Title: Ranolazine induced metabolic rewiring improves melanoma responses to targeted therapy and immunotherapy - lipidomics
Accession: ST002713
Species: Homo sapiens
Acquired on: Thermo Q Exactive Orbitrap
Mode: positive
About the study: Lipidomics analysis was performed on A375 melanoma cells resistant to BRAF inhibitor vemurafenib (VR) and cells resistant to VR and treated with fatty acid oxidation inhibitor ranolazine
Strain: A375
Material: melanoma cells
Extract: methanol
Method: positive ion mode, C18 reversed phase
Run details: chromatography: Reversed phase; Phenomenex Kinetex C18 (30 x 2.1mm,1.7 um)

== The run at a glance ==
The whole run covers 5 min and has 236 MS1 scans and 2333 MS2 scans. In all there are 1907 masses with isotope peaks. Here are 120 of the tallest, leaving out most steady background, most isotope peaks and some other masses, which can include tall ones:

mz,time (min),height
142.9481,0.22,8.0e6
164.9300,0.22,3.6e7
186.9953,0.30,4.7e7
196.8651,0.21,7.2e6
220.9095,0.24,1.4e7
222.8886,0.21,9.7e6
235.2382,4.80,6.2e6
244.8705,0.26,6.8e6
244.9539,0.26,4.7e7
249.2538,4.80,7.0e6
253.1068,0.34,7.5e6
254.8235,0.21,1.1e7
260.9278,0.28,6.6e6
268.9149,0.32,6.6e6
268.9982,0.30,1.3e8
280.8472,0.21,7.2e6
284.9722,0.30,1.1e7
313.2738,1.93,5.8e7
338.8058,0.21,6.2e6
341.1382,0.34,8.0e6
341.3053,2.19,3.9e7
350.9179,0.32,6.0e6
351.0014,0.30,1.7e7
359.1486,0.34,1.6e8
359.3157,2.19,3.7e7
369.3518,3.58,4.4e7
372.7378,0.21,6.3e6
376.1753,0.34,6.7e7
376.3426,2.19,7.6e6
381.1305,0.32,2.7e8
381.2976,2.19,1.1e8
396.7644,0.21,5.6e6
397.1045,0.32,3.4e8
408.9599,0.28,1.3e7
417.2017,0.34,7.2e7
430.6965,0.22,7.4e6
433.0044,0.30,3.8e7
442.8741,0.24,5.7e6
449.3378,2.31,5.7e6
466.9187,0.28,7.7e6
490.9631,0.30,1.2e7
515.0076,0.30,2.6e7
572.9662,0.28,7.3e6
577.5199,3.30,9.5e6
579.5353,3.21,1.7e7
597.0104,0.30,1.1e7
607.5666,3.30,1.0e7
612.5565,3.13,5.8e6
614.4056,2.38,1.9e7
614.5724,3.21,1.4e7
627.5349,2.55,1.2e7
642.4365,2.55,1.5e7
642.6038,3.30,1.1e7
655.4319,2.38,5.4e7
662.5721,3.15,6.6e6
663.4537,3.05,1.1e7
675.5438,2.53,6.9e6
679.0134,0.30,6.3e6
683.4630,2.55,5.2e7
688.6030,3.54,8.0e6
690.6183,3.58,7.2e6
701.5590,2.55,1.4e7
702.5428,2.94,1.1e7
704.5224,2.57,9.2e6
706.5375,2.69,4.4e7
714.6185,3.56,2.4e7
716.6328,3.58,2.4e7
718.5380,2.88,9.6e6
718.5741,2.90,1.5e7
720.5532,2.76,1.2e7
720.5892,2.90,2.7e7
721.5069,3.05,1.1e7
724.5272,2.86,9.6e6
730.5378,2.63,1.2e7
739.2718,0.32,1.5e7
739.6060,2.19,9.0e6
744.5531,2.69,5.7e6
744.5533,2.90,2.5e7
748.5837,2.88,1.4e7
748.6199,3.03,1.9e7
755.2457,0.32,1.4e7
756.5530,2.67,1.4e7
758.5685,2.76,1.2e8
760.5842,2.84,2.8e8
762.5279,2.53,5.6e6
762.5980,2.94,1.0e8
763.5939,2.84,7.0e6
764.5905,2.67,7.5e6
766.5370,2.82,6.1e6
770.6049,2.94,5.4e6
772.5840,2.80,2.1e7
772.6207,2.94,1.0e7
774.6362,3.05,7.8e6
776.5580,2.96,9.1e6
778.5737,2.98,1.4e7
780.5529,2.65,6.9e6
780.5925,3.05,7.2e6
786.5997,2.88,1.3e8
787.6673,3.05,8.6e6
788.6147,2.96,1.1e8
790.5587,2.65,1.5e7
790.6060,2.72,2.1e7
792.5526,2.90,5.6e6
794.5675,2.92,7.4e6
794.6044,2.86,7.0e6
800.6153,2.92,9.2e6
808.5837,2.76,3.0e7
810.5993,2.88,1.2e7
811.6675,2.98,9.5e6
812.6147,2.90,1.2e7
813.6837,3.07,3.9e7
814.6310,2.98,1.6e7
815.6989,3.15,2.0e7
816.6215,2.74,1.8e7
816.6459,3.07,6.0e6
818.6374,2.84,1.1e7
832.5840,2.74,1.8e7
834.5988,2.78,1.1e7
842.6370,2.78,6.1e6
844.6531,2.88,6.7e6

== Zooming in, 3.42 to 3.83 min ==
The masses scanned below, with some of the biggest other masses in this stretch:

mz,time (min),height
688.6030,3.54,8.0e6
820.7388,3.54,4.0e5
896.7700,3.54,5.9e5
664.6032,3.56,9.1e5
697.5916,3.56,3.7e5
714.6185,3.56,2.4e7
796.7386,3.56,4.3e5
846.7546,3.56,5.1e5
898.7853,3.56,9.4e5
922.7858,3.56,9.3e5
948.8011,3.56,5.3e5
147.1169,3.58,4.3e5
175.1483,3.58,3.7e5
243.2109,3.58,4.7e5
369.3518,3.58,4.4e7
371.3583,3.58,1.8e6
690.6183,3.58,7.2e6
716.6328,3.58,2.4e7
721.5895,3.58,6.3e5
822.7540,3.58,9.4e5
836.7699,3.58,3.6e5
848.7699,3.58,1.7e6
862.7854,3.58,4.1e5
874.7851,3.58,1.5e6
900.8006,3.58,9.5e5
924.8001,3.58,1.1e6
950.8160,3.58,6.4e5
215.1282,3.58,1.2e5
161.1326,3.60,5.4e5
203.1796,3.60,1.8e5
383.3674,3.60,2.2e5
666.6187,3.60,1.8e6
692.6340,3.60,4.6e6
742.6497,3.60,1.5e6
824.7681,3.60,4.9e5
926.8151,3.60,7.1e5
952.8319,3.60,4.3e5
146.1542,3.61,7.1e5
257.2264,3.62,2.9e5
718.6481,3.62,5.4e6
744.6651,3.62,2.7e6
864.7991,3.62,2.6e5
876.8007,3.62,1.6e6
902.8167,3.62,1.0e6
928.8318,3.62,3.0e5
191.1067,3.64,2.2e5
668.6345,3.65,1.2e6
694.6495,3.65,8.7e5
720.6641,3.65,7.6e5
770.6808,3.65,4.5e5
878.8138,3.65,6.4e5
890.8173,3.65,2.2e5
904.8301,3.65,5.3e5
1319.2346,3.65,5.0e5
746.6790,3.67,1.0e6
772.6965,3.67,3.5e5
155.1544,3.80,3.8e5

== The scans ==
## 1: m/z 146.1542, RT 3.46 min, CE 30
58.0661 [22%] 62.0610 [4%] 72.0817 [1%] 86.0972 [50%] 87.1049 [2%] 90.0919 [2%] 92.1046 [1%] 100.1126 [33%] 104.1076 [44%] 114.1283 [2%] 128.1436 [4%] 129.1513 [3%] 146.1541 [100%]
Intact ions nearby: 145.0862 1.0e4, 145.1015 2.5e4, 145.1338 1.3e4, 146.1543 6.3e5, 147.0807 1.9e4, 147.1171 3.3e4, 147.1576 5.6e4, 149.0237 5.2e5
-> C8H20NO+; most likely C8H19NO as [M+H]+. No structure assigned. Likely class: Organonitrogen compounds.
Peak assignments: 146.1541 C8H20NO+ precursor; 128.1436 C8H18N+ (loss of H2O); 104.1076 C5H14NO+ (loss of C3H6); 100.1126 C6H14N+ (loss of C2H6O); 90.0919 C4H12NO+ (loss of C4H8); 86.0972 C5H12N+ (loss of C3H8O); 62.0610 C2H8NO+ (loss of C6H12); 58.0661 C3H8N+ (loss of C5H12O)
Possible structures for C8H19NO [M+H]+ (probability): N-ethyl-N-propylpropan-1-amine oxide, CCC[N+]([O-])(CC)CCC 0.31; CCCC[N+](C)([O-])CCC (in silico) 0.06; none of these 0.63

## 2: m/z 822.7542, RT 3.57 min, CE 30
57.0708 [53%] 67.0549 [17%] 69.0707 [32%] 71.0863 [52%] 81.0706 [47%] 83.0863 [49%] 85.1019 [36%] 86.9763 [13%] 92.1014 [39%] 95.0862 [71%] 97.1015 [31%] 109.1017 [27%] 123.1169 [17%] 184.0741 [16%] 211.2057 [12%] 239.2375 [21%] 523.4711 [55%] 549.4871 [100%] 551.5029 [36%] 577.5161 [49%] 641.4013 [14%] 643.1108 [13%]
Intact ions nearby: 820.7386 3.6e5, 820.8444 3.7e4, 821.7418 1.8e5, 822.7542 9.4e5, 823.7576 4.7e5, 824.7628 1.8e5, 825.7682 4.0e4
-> The ion is C51H100NO6+. Likely class: Glycerolipids.
Peak assignments: 239.2375 C16H31O+; 123.1169 C9H15+; 109.1017 C8H13+; 97.1015 C7H13+; 95.0862 C7H11+; 85.1019 C6H13+; 83.0863 C6H11+; 81.0706 C6H9+; 71.0863 C5H11+; 69.0707 C5H9+; 67.0549 C5H7+; 57.0708 C4H9+

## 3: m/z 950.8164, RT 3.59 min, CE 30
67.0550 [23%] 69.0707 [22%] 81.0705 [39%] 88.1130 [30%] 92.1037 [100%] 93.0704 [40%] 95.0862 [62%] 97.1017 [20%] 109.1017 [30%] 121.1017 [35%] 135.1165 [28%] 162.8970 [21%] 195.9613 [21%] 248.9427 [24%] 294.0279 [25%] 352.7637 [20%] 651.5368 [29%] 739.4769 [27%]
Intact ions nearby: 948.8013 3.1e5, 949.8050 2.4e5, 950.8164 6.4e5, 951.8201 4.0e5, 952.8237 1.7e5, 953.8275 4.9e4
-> Best ion formula, uncertain: C61H108NO6+.
Peak assignments: 651.5368 C43H71O4+; 121.1017 C9H13+; 109.1017 C8H13+; 97.1017 C7H13+; 95.0862 C7H11+; 93.0704 C7H9+; 81.0705 C6H9+; 69.0707 C5H9+; 67.0550 C5H7+

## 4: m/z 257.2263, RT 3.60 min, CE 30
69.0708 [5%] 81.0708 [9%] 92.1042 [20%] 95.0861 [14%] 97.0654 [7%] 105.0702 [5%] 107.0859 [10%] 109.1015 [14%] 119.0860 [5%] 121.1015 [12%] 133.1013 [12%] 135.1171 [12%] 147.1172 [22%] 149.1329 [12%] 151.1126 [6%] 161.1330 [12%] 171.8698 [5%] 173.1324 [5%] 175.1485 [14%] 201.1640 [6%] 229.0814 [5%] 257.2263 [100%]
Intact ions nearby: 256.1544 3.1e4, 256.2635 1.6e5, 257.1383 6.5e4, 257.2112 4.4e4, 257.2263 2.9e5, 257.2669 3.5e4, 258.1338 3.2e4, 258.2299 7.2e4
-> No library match. Formula: undetermined. Mass differences fit C4H8 to 201.1640. Low-mass fragments fit 161.1330 C12H17+, 149.1329 C11H17+, 147.1172 C11H15+, 135.1171 C10H15+, 133.1013 C10H13+, 121.1015 C9H13+, 119.0860 C9H11+, 109.1015 C8H13+, 107.0859 C8H11+, 105.0702 C8H9+, 95.0861 C7H11+, 81.0708 C6H9+, 69.0708 C5H9+.

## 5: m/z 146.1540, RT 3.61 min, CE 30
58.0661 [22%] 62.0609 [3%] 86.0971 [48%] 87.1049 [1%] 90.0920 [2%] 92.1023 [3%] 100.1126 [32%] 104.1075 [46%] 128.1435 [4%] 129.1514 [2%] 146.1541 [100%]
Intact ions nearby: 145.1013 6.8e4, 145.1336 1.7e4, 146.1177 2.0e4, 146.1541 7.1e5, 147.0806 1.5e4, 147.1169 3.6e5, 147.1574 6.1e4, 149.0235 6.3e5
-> C8H20NO+; most likely C8H19NO as [M+H]+. No structure assigned.
Peak assignments: 146.1541 C8H20NO+ precursor; 128.1435 C8H18N+ (loss of H2O); 104.1075 C5H14NO+ (loss of C3H6); 100.1126 C6H14N+ (loss of C2H6O); 86.0971 C5H12N+ (loss of C3H8O); 62.0609 C2H8NO+ (loss of C6H12); 58.0661 C3H8N+ (loss of C5H12O)
Possible structures for C8H19NO [M+H]+ (probability): N-ethyl-N-propylpropan-1-amine oxide, CCC[N+]([O-])(CC)CCC 0.31; CCCC[N+](C)([O-])CCC (in silico) 0.06; none of these 0.63

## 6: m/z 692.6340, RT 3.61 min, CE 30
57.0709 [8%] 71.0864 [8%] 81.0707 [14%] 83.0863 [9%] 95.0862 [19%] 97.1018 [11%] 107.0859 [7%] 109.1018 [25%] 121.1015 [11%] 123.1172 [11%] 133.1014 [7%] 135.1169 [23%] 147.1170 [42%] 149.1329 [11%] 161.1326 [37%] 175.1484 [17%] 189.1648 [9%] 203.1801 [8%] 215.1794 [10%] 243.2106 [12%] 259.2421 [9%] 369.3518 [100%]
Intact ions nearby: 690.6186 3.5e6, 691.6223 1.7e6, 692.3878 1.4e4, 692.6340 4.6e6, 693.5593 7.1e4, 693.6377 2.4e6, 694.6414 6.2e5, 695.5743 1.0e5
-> [M+NH4]+ of CE 20:3, C47H78O2 (rule-based lipid annotation).
Peak assignments: 203.1801 C15H23+; 189.1648 C14H21+; 175.1484 C13H19+; 161.1326 C12H17+; 149.1329 C11H17+; 147.1170 C11H15+; 135.1169 C10H15+; 133.1014 C10H13+; 123.1172 C9H15+; 121.1015 C9H13+; 109.1018 C8H13+; 107.0859 C8H11+; 97.1018 C7H13+; 95.0862 C7H11+; 83.0863 C6H11+; 81.0707 C6H9+; 71.0864 C5H11+; 57.0709 C4H9+

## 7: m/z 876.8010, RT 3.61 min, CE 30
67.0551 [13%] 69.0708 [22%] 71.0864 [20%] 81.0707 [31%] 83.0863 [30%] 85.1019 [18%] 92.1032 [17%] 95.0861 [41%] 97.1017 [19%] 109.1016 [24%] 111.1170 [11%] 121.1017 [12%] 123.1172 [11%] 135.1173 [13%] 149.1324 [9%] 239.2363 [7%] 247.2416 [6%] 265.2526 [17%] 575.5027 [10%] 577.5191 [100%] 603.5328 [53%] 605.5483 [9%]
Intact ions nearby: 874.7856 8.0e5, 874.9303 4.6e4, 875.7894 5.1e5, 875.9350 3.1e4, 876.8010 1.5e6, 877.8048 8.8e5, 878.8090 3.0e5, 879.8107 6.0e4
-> The ion is C55H106NO6+. Likely class: Glycerolipids.
Peak assignments: 149.1324 C11H17+; 135.1173 C10H15+; 123.1172 C9H15+; 121.1017 C9H13+; 111.1170 C8H15+; 109.1016 C8H13+; 97.1017 C7H13+; 95.0861 C7H11+; 85.1019 C6H13+; 83.0863 C6H11+; 81.0707 C6H9+; 71.0864 C5H11+; 69.0708 C5H9+; 67.0551 C5H7+

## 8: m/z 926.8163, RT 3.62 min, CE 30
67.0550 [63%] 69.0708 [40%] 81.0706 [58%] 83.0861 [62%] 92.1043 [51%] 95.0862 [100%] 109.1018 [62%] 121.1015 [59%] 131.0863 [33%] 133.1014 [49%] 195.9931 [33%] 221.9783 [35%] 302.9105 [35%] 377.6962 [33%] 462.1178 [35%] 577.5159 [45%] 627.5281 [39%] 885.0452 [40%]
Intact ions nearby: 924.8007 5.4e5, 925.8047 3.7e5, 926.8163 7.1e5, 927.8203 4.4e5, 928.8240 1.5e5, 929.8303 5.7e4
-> The ion is C59H108NO6+.
Peak assignments: 627.5281 C40H69NO4+•; 133.1014 C10H13+; 131.0863 C10H11+; 121.1015 C9H13+; 109.1018 C8H13+; 95.0862 C7H11+; 83.0861 C6H11+; 81.0706 C6H9+; 69.0708 C5H9+; 67.0550 C5H7+

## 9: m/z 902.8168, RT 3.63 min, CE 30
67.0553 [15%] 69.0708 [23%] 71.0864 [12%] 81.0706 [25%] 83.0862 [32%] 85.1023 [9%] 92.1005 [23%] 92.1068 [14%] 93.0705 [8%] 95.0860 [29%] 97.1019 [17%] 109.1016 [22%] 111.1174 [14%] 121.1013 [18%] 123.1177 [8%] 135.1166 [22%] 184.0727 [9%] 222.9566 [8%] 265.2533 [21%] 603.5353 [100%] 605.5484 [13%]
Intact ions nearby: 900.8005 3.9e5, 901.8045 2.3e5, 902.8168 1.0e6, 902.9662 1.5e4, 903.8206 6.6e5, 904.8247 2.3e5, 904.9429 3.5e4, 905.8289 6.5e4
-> Level 3: TG 54:3 | C57H104O6 | [M+NH4]+.
Peak assignments: 265.2533 C18H33O+; 135.1166 C10H15+; 123.1177 C9H15+; 121.1013 C9H13+; 111.1174 C8H15+; 109.1016 C8H13+; 97.1019 C7H13+; 95.0860 C7H11+; 93.0705 C7H9+; 85.1023 C6H13+; 83.0862 C6H11+; 81.0706 C6H9+; 71.0864 C5H11+; 69.0708 C5H9+; 67.0553 C5H7+

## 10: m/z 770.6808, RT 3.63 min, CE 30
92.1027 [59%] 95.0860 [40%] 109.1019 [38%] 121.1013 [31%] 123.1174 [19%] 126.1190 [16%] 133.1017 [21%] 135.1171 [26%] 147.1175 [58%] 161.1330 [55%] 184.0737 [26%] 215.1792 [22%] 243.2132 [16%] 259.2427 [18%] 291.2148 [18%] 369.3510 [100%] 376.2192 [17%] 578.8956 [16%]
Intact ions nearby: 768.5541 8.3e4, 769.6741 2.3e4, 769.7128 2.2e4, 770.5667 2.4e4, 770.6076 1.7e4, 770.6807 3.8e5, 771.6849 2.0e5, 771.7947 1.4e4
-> The ion is C53H88NO2+. Likely class: Steroids and steroid derivatives.
Peak assignments: 259.2427 C19H31+; 161.1330 C12H17+; 147.1175 C11H15+; 135.1171 C10H15+; 133.1017 C10H13+; 123.1174 C9H15+; 121.1013 C9H13+; 109.1019 C8H13+; 95.0860 C7H11+

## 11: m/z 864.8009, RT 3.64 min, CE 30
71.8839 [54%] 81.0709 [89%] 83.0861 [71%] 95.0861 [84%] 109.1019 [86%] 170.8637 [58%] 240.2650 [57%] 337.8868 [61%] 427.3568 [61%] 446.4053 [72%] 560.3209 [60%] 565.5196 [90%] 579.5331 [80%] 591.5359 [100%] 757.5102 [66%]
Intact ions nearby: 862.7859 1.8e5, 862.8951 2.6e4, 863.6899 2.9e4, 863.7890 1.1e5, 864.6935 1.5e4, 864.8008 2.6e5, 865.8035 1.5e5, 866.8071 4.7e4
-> Best ion formula, uncertain: C54H106NO6+.

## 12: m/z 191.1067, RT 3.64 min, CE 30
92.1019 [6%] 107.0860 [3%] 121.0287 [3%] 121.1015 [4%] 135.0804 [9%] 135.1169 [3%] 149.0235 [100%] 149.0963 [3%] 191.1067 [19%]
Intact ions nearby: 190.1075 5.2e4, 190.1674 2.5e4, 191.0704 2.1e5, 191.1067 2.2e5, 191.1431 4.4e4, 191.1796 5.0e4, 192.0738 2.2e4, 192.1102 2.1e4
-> The ion is C12H15O2+. This ion alone may not settle the call. Some main peaks are unassigned, so the spectrum may be mixed. The spectrum may be mixed.

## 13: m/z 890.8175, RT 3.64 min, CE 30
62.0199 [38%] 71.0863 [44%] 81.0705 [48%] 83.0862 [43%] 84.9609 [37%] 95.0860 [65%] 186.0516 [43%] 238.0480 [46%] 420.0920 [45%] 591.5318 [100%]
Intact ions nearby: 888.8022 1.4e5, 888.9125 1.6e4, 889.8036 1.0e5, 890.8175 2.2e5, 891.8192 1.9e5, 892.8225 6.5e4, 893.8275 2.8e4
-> Best ion formula, uncertain: C56H108NO6+.

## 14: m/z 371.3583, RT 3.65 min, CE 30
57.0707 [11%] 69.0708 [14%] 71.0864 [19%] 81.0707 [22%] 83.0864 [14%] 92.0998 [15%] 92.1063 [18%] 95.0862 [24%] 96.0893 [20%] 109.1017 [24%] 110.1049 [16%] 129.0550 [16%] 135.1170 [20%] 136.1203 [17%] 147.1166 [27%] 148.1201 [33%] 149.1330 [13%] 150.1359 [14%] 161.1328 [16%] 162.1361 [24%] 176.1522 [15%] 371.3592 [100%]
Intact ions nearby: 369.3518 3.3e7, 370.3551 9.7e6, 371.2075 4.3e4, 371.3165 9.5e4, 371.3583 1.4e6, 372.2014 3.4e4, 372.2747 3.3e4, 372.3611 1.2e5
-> Best ion formula, uncertain: C27H45+. What was isolated is the M+2 isotope of that ion.

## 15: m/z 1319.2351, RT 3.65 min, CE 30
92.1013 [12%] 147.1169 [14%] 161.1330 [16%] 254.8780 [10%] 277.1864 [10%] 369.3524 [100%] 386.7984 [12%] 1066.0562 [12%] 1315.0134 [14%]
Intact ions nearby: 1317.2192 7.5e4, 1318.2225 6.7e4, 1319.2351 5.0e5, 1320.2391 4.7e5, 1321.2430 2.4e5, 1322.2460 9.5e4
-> Likely the lipid CE 18:1 (C45H78O2, [2M+NH4]+). This ion alone may not settle the call.
Peak assignments: 1066.0562 C72H137O4+; 369.3524 C27H45+; 161.1330 C12H17+; 147.1169 C11H15+

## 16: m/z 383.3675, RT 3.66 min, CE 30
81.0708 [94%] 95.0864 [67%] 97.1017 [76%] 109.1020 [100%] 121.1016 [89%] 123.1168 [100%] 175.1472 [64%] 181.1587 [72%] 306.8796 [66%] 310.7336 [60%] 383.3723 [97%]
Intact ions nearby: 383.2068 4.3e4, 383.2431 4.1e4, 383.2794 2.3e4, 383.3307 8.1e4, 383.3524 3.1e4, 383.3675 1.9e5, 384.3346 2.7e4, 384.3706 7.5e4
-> Best ion formula, uncertain: C28H47+. A better scan would help confirm this. The spectrum may be mixed.
Peak assignments: 383.3723 C28H47+ precursor; 123.1168 C9H15+; 121.1016 C9H13+; 109.1020 C8H13+; 97.1017 C7H13+; 95.0864 C7H11+; 81.0708 C6H9+
Possible structures for C28H46 [M+H]+ (probability): CC(C)=CCCC(C)C1CCC2C3=C(CCC21C)C1(C)CCC(C)CC1CC3 0.08; CC=C(C)C=CCC(C)C1CCC2C3CCC4CCCCC4(C)C3CCC12C 0.03; none of these 0.89

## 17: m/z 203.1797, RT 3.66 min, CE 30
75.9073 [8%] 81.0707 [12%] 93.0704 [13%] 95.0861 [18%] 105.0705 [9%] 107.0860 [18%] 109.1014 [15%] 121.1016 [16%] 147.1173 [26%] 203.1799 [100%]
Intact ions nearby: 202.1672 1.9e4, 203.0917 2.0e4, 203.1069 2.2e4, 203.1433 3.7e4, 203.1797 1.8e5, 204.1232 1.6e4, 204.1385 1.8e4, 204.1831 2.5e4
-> The ion is C15H23+.
Peak assignments: 203.1799 C15H23+ precursor; 147.1173 C11H15+ (loss of C4H8); 121.1016 C9H13+ (loss of C6H10); 109.1014 C8H13+ (loss of C7H10); 107.0860 C8H11+ (loss of C7H12); 105.0705 C8H9+ (loss of C7H14); 95.0861 C7H11+; 93.0704 C7H9+; 81.0707 C6H9+

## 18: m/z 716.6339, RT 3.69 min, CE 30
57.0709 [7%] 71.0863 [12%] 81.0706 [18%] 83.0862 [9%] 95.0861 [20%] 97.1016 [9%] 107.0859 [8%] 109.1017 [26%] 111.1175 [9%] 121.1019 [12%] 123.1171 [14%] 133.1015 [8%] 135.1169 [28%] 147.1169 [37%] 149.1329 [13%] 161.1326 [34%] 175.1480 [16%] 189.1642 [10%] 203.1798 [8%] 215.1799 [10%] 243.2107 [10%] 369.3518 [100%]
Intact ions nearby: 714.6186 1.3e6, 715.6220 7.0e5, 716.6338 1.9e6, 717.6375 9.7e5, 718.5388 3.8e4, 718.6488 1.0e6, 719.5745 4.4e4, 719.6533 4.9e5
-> CE 22:5, C49H78O2, [M+NH4]+; cholesteryl ester by its class-specific fragments.
Peak assignments: 215.1799 C16H23+; 203.1798 C15H23+; 189.1642 C14H21+; 161.1326 C12H17+; 149.1329 C11H17+; 147.1169 C11H15+; 135.1169 C10H15+; 133.1015 C10H13+; 123.1171 C9H15+; 121.1019 C9H13+; 111.1175 C8H15+; 109.1017 C8H13+; 107.0859 C8H11+; 97.1016 C7H13+; 95.0861 C7H11+; 83.0862 C6H11+; 81.0706 C6H9+; 71.0863 C5H11+; 57.0709 C4H9+

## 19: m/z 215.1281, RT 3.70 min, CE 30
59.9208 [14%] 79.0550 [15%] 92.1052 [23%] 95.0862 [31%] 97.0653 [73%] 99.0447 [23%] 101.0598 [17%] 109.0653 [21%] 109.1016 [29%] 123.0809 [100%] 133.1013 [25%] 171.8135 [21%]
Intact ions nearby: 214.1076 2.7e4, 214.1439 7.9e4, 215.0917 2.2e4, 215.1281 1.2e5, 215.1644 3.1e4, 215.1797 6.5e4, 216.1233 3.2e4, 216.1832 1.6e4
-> C11H19O4+; most likely C11H18O4 as [M+H]+. No structure assigned. The spectrum may be mixed.
Peak assignments: 133.1013 C10H13+; 123.0809 C8H11O+ (loss of C3H8O3); 109.1016 C8H13+; 109.0653 C7H9O+; 101.0598 C5H9O2+; 99.0447 C5H7O2+; 97.0653 C6H9O+; 95.0862 C7H11+; 79.0550 C6H7+

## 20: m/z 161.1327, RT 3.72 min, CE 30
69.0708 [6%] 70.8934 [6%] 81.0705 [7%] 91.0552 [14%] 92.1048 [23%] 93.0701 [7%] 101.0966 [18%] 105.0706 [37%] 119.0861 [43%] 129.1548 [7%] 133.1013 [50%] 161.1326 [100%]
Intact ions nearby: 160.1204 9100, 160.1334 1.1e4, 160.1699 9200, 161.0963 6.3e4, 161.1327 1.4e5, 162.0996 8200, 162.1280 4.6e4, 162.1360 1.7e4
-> Elutes with scan 18, which has this ion among its fragments, so it may be a piece formed before the scan. From this scan alone: The ion is C12H17+. Possibly formed in the source.
Peak assignments: 161.1326 C12H17+ precursor; 133.1013 C10H13+ (loss of C2H4); 119.0861 C9H11+ (loss of C3H6); 105.0706 C8H9+ (loss of C4H8); 93.0701 C7H9+ (loss of C5H8); 91.0552 C7H7+ (loss of C5H10); 81.0705 C6H9+ (loss of C6H8); 69.0708 C5H9+ (loss of C7H8)

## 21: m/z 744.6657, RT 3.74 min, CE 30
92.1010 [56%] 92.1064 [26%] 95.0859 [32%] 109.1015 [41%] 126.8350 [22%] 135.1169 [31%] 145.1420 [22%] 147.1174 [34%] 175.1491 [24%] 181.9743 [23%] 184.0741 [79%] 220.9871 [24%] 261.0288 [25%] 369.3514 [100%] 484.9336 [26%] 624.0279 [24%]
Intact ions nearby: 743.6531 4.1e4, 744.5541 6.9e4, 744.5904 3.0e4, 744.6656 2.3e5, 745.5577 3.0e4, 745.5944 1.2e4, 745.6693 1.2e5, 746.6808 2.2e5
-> CE 24:5, C51H82O2, [M+NH4]+; cholesteryl ester by its class-specific fragments.
Peak assignments: 175.1491 C13H19+; 147.1174 C11H15+; 135.1169 C10H15+; 109.1015 C8H13+; 95.0859 C7H11+

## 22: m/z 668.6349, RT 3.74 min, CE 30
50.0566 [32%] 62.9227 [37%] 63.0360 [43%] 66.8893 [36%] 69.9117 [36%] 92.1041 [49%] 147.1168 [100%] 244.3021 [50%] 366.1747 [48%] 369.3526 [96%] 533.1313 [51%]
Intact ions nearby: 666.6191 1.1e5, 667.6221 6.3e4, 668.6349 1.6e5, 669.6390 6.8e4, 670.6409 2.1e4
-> Elutes with scan 15, and together they fit one molecule, C45H78O2, as [2M+NH4]+ there and [M+NH4]+ here. CE 18:1, C45H78O2, [M+NH4]+; cholesteryl ester by its class-specific fragments.
Peak assignments: 369.3526 C27H45+; 147.1168 C11H15+

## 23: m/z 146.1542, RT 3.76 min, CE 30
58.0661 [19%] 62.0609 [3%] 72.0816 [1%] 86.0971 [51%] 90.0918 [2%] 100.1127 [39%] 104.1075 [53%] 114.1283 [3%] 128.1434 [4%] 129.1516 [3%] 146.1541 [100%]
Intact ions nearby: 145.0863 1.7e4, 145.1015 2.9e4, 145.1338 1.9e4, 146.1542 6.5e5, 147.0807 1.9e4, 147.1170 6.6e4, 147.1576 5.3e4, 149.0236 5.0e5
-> C8H20NO+; most likely C8H19NO as [M+H]+. No structure assigned.
Peak assignments: 146.1541 C8H20NO+ precursor; 128.1434 C8H18N+ (loss of H2O); 114.1283 C7H16N+ (loss of CH4O); 104.1075 C5H14NO+ (loss of C3H6); 100.1127 C6H14N+ (loss of C2H6O); 90.0918 C4H12NO+ (loss of C4H8); 86.0971 C5H12N+ (loss of C3H8O); 62.0609 C2H8NO+ (loss of C6H12); 58.0661 C3H8N+ (loss of C5H12O)
Possible structures for C8H19NO [M+H]+ (probability): N-ethyl-N-propylpropan-1-amine oxide, CCC[N+]([O-])(CC)CCC 0.31; CCCC[N+](C)([O-])CCC (in silico) 0.06; none of these 0.63

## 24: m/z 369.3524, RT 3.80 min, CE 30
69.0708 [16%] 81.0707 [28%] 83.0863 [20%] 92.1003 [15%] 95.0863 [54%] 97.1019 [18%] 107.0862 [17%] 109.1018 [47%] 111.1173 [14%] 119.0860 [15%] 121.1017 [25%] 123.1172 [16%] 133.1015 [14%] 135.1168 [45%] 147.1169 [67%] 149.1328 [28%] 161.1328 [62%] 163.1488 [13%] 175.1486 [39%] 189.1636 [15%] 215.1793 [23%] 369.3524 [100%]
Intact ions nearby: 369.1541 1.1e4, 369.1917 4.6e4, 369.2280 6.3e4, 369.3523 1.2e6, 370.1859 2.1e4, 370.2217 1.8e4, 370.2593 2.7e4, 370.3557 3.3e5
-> The ion is C27H45+. Likely class: Steroids and steroid derivatives. Possibly formed in the source.
Peak assignments: 369.3524 C27H45+ precursor; 175.1486 C13H19+; 163.1488 C12H19+; 161.1328 C12H17+; 149.1328 C11H17+; 147.1169 C11H15+; 135.1168 C10H15+; 133.1015 C10H13+; 123.1172 C9H15+; 121.1017 C9H13+; 119.0860 C9H11+; 111.1173 C8H15+; 109.1018 C8H13+; 107.0862 C8H11+; 97.1019 C7H13+; 95.0863 C7H11+; 83.0863 C6H11+; 81.0707 C6H9+; 69.0708 C5H9+

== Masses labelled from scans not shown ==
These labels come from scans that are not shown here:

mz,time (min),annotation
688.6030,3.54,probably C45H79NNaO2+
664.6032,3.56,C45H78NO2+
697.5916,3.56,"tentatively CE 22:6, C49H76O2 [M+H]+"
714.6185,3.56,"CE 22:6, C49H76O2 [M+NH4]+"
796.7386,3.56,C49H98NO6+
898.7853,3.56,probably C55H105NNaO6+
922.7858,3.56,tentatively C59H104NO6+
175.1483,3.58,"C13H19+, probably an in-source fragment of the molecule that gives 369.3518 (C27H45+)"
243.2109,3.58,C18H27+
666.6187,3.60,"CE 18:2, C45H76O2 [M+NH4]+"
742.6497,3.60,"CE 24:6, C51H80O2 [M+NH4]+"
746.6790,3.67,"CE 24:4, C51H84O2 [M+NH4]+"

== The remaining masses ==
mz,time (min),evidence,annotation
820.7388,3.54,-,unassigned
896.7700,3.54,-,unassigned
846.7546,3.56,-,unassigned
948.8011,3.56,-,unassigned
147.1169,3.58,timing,probably an in-source fragment of the molecule that gives 716.6328 (CE 22:5)
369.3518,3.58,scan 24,C27H45+
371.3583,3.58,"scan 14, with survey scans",probably an isotope peak of 369.3518
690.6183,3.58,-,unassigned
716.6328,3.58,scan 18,"CE 22:5, C49H78O2 [M+NH4]+"
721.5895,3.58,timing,probably [M+Na]+ of the molecule that gives 716.6328 (CE 22:5)
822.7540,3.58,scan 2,C51H100NO6+
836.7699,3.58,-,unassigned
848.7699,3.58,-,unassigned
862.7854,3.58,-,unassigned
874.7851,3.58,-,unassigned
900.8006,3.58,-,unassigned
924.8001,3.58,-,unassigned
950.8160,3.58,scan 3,tentatively C61H108NO6+
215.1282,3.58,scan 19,probably C11H18O4 [M+H]+ (the spectrum may be mixed)
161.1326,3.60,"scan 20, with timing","C12H17+, probably an in-source fragment of the molecule that gives 716.6328 (CE 22:5)"
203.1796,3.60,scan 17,C15H23+
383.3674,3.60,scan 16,tentatively C28H47+ (the spectrum may be mixed)
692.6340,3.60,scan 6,"CE 20:3, C47H78O2 [M+NH4]+"
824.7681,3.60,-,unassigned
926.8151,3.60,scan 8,C59H108NO6+
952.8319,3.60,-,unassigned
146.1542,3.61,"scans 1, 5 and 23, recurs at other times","probably C8H19NO [M+H]+ (perhaps background, or a peak's tail)"
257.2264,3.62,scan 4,unassigned
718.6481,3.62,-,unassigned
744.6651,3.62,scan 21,"CE 24:5, C51H82O2 [M+NH4]+"
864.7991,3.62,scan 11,tentatively C54H106NO6+
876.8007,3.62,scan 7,C55H106NO6+
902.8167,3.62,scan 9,"TG 54:3, C57H104O6 [M+NH4]+"
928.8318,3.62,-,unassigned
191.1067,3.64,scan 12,probably C12H15O2+ (the spectrum may be mixed)
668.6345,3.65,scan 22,"CE 18:1, C45H78O2 [M+NH4]+"
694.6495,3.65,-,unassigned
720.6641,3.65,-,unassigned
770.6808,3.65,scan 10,C53H88NO2+
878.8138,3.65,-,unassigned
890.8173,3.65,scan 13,tentatively C56H108NO6+
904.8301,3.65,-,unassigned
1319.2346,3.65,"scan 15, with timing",probably [2M+NH4]+ of the molecule that gives 668.6345 (CE 18:1)
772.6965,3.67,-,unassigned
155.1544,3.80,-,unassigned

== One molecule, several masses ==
- At 3.58 min, 4 masses probably come from one molecule, CE 22:5 (C49H78O2): 716.6328 [M+NH4]+, 721.5895 [M+Na]+, 147.1169 fragment and 161.1326 fragment.
- At 3.65 min, 2 masses probably come from one molecule, CE 18:1 (C45H78O2): 668.6345 [M+NH4]+ and 1319.2346 [2M+NH4]+.